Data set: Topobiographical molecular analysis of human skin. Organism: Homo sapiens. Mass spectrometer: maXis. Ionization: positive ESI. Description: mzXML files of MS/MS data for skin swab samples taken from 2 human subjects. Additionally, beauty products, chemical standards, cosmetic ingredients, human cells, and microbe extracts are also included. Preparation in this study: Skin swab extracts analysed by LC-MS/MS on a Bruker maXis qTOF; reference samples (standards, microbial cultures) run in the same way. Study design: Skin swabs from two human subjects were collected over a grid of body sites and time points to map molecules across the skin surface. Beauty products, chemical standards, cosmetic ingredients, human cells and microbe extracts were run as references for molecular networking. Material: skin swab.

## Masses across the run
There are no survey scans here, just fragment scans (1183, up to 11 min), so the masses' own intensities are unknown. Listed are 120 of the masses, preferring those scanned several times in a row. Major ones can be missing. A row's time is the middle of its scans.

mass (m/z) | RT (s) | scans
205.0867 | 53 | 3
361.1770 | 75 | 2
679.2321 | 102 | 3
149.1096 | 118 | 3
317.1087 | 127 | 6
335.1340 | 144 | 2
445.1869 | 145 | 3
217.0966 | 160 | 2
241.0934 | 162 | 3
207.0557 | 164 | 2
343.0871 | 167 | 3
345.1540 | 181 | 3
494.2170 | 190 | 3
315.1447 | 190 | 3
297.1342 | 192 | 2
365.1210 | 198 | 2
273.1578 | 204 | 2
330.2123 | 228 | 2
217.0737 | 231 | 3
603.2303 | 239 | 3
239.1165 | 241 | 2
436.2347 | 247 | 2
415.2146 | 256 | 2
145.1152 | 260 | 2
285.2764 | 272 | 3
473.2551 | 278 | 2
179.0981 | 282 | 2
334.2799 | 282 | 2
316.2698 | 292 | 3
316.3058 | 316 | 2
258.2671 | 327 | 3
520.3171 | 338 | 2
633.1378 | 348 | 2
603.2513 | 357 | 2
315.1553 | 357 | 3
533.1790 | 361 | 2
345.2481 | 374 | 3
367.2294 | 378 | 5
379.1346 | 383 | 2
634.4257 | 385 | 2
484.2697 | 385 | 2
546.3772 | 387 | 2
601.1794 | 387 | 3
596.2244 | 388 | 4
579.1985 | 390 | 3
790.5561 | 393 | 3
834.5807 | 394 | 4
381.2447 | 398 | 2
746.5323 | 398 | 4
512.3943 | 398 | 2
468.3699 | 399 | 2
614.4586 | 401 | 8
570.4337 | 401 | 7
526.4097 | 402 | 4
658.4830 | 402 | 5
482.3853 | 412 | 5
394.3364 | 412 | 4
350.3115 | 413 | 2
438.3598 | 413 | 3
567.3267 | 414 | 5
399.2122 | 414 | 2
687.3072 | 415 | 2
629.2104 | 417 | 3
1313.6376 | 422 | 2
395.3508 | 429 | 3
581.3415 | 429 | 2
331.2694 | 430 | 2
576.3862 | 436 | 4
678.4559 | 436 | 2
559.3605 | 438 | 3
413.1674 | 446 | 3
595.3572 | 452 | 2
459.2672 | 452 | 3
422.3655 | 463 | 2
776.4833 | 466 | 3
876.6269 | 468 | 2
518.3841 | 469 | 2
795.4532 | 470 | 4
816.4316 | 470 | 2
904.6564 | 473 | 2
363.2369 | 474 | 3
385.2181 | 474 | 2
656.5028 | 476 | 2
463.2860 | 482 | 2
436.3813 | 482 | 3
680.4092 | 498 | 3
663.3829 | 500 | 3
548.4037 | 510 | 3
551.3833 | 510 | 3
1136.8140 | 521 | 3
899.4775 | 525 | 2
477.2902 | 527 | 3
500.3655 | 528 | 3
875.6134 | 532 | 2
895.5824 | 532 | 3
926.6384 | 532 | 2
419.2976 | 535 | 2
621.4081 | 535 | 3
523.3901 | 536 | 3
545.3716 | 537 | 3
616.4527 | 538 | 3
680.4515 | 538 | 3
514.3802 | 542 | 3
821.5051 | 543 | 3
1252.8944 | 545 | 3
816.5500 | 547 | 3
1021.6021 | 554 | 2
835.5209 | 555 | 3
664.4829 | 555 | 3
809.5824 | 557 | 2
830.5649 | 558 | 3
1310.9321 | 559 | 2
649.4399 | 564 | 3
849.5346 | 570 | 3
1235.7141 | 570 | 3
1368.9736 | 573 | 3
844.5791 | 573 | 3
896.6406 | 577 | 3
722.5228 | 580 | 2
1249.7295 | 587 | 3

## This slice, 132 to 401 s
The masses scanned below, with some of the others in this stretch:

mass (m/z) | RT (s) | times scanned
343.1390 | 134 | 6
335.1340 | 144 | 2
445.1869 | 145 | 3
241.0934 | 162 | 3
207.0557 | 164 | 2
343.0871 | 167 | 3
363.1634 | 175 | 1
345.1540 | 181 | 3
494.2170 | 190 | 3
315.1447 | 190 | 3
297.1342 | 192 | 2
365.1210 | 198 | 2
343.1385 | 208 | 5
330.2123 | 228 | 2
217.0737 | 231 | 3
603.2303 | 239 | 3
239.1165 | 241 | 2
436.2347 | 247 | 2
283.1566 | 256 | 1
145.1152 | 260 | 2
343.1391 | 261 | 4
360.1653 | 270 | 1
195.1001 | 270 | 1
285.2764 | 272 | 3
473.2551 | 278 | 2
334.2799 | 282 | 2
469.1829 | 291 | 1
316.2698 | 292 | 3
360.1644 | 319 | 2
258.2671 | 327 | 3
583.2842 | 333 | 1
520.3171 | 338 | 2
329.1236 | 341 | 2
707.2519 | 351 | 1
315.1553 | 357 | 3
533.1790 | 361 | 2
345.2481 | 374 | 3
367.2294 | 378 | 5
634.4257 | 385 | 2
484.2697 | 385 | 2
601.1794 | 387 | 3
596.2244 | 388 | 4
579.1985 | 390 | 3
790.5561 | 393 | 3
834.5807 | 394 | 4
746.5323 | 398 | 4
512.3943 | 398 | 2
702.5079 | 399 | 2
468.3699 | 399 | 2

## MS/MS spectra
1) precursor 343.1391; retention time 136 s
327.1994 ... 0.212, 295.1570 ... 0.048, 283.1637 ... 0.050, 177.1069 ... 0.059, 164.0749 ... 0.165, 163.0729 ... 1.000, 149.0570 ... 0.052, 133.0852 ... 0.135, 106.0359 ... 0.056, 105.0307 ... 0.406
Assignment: Tentative composition C16H23O8+. Another ion of the same compound would help confirm this. Estimated probability 0.76.
Peaks:
  m/z 163.0729 C10H11O2+ loss of C6H12O6
  m/z 149.0570 C9H9O2+ loss of C7H14O6
  m/z 133.0852 C6H13O3+

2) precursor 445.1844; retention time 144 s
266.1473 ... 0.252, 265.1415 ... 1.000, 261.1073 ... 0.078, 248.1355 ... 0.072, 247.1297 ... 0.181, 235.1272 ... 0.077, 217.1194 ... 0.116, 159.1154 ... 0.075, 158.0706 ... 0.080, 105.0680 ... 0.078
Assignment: Tentative composition C22H30NaO8+. This scan alone may not settle the call. Estimated probability 0.54.
Peaks:
  m/z 261.1073 C13H18NaO4+ loss of C9H12O4
  m/z 235.1272 C12H20NaO3+

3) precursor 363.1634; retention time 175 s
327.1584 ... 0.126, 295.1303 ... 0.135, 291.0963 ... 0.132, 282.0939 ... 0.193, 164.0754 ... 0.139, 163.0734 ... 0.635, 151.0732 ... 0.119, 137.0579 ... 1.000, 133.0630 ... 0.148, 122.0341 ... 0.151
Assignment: Tentative composition C20H24FO5+. This scan alone may not settle the call. Estimated probability 0.73.
Peaks:
  m/z 163.0734 C10H11O2+
  m/z 151.0732 C9H11O2+
  m/z 137.0579 C8H9O2+
  m/z 133.0630 C9H9O+

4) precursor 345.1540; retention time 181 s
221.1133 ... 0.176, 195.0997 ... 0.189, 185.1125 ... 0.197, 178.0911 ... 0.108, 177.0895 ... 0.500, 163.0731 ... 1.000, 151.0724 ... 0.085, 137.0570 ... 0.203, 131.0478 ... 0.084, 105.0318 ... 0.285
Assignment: Tentative composition C16H25O8+. The call may need more than this one scan. Estimated probability 0.51.
Peaks:
  m/z 195.0997 C11H15O3+ loss of C5H10O5
  m/z 177.0895 C11H13O2+ loss of C5H12O6
  m/z 163.0731 C10H11O2+ loss of C6H14O6
  m/z 131.0478 C9H7O+
  m/z 105.0318 C7H5O+

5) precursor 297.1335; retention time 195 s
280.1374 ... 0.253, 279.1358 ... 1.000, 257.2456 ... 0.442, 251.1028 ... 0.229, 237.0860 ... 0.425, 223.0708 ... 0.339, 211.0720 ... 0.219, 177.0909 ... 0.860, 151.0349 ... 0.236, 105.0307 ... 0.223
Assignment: Tentative composition C13H22NaO6+. The call may need more than this one scan.

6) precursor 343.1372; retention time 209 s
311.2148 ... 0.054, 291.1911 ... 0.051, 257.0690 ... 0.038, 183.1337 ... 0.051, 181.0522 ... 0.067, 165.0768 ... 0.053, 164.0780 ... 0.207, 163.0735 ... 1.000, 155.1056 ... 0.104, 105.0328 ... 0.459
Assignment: Tentative composition C16H23O8+. Estimated probability 0.65.
Peaks:
  m/z 163.0735 C10H11O2+ loss of C6H12O6
  m/z 155.1056 C9H15O2+ loss of C7H8O6
  m/z 105.0328 C7H5O+
Structure candidates for C16H22O8 [M+H]+, most likely first:
  0.10 O=C(OCCCOC1OC(CO)C(O)C(O)C1O)c1ccccc1 (in silico)
  0.90 other

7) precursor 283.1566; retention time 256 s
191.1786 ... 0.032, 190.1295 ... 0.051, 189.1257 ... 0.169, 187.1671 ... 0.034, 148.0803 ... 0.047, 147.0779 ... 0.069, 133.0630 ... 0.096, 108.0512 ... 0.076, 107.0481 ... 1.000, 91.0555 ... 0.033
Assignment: Tentative composition C15H23O5+. Estimated probability 0.61.
Peaks:
  m/z 189.1257 C13H17O+ loss of C2H6O4
  m/z 147.0779 C10H11O+ loss of C5H12O4
  m/z 133.0630 C9H9O+ loss of C6H14O4
  m/z 107.0481 C7H7O+ loss of C8H16O4

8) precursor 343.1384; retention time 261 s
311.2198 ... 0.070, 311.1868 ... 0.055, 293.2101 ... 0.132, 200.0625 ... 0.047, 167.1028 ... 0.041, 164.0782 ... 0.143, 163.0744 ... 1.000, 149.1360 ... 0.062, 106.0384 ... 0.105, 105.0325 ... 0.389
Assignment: Tentative composition C16H23O8+. Another ion of the same compound would help confirm this. Estimated probability 0.72.
Peaks:
  m/z 163.0744 C10H11O2+ loss of C6H12O6
  m/z 105.0325 C7H5O+

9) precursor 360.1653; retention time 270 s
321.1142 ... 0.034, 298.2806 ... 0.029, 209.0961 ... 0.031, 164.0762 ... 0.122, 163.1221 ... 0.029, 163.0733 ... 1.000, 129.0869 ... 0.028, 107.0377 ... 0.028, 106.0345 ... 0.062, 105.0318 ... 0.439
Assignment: Ion C16H26NO8+, likely [M+NH4]+ of C16H22O8; structure open. This scan alone may not settle the call. Estimated probability 0.75.
Peaks:
  m/z 163.0733 C10H11O2+ loss of C6H15NO6
  m/z 105.0318 C7H5O+

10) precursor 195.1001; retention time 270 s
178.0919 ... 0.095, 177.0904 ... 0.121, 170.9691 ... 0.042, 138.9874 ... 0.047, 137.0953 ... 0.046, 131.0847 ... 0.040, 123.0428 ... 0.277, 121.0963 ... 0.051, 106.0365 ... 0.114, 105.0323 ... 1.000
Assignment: The ion is C11H15O3+. Another ion of the same compound would help confirm this. Estimated probability 0.94.
Peaks:
  m/z 177.0904 C11H13O2+ loss of H2O
  m/z 137.0953 C9H13O+ loss of C2H2O2
  m/z 123.0428 C7H7O2+ loss of C4H8O
  m/z 105.0323 C7H5O+ loss of C4H10O2

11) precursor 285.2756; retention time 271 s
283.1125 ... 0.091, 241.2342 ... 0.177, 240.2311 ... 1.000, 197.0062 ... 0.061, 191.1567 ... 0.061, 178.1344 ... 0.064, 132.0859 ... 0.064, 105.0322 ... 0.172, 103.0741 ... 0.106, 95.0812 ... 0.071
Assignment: Tentative composition C18H37O2+. This scan alone may not settle the call.

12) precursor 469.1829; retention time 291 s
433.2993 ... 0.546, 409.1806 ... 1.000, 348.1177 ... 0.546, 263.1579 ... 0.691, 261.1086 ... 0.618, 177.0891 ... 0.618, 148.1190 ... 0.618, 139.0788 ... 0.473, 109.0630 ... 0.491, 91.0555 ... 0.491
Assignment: Tentative composition C25H29N2O5S+. This scan alone may not settle the call. Estimated probability 0.74.
Peaks:
  m/z 348.1177 C21H18NO4+ loss of C4H11NOS
  m/z 261.1086 C15H17O4+
  m/z 177.0891 C11H13O2+
  m/z 109.0630 C7H9O+

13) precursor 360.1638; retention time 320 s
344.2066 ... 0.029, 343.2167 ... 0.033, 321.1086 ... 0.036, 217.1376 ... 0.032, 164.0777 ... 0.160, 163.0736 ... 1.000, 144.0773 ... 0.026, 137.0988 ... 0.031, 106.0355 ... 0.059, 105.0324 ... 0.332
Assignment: Ion C16H26NO8+, likely [M+NH4]+ of C16H22O8; structure open. This scan alone may not settle the call. Estimated probability 0.70.
Peaks:
  m/z 163.0736 C10H11O2+ loss of C6H15NO6
  m/z 105.0324 C7H5O+

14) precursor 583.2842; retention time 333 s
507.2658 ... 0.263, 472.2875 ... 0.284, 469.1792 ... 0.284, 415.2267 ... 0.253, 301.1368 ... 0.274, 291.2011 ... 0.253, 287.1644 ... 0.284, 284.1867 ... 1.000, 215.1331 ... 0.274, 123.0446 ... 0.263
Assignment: Tentative composition C38H40NaO4+. Another ion of the same compound would help confirm this.

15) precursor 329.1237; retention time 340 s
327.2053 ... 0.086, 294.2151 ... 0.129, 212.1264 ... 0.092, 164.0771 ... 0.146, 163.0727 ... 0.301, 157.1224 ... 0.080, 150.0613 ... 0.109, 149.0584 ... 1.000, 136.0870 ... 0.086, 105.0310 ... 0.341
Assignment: Tentative composition C16H17N4O4+. Estimated probability 0.57.
Peaks:
  m/z 149.0584 C9H9O2+ loss of C7H8N4O2
  m/z 136.0870 C7H10N3+ loss of C9H7NO4
Structure candidates for C16H16N4O4 [M+H]+, most likely first:
  0.10 COC(=O)c1ccc(Cn2cnc3c2c(=O)n(C)c(=O)n3C)cc1
  0.04 methyl 3-[(1,3-dimethyl-2,6-dioxopurin-7-yl)methyl]benzoate, COC(=O)c1cccc(Cn2cnc3c2c(=O)n(C)c(=O)n3C)c1
  0.86 other

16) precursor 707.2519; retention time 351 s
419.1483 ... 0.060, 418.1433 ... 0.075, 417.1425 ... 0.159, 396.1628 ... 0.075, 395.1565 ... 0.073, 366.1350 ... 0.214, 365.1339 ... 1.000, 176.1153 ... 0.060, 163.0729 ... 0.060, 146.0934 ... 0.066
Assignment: Tentative composition C32H44NaO16+. Estimated probability 0.61.
Peaks:
  m/z 395.1565 C16H27O11+

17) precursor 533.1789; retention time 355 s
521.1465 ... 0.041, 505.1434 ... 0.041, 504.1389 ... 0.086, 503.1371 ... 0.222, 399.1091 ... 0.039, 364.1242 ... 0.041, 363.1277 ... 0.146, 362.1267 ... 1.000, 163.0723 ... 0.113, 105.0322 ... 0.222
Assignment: Tentative composition C30H29O9+. Another ion of the same compound would help confirm this. Estimated probability 0.65.
Peaks:
  m/z 105.0322 C7H5O+

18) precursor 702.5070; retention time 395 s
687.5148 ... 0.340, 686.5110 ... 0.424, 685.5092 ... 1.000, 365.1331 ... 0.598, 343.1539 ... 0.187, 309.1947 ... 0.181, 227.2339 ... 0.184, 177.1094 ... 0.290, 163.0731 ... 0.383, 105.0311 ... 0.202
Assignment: Tentative composition C38H73NO8P+. The call may need more than this one scan.

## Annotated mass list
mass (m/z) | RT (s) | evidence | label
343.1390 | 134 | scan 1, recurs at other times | tentatively C16H23O8+ (perhaps background, or a peak's tail)
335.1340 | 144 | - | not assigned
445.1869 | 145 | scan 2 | tentatively C22H30NaO8+
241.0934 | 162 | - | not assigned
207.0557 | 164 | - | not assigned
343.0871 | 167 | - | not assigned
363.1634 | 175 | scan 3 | tentatively C20H24FO5+
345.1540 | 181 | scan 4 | tentatively C16H25O8+
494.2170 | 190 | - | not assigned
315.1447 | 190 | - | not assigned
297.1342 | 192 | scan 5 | tentatively C13H22NaO6+
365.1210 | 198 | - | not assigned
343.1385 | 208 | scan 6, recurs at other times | tentatively C16H23O8+ (perhaps background, or a peak's tail)
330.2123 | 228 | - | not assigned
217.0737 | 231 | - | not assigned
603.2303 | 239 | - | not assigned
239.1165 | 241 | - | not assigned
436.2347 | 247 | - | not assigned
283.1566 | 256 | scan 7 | tentatively C15H23O5+
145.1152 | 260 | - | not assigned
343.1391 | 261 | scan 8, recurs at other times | tentatively C16H23O8+ (perhaps background, or a peak's tail)
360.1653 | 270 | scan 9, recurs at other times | probably C16H22O8 [M+NH4]+ (perhaps background, or a peak's tail)
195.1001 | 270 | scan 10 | probably C11H15O3+
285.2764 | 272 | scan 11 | tentatively C18H37O2+
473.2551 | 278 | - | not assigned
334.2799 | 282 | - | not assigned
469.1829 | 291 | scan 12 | tentatively C25H29N2O5S+
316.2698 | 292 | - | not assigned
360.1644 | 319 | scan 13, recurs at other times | probably C16H22O8 [M+NH4]+ (perhaps background, or a peak's tail)
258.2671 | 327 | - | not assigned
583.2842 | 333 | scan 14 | tentatively C38H40NaO4+
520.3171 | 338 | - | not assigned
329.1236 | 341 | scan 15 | tentatively C16H17N4O4+
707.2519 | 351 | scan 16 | tentatively C32H44NaO16+
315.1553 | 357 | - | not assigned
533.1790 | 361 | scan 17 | tentatively C30H29O9+
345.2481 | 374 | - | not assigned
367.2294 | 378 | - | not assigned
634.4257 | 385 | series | likely a PEG-type polymer or detergent, in a series with steps of C2H4O
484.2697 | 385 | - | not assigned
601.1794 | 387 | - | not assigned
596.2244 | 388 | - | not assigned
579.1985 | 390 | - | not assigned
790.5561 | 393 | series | likely a PEG-type polymer or detergent, in a series with steps of C2H4O
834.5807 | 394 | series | likely a PEG-type polymer or detergent, in a series with steps of C2H4O
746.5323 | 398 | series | likely a PEG-type polymer or detergent, in a series with steps of C2H4O
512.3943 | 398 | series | likely a PEG-type polymer or detergent, in a series with steps of C2H4O
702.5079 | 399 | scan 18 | tentatively C38H73NO8P+, in a PEG-type series, so probably a contaminant
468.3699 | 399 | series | likely a PEG-type polymer or detergent, in a series with steps of C2H4O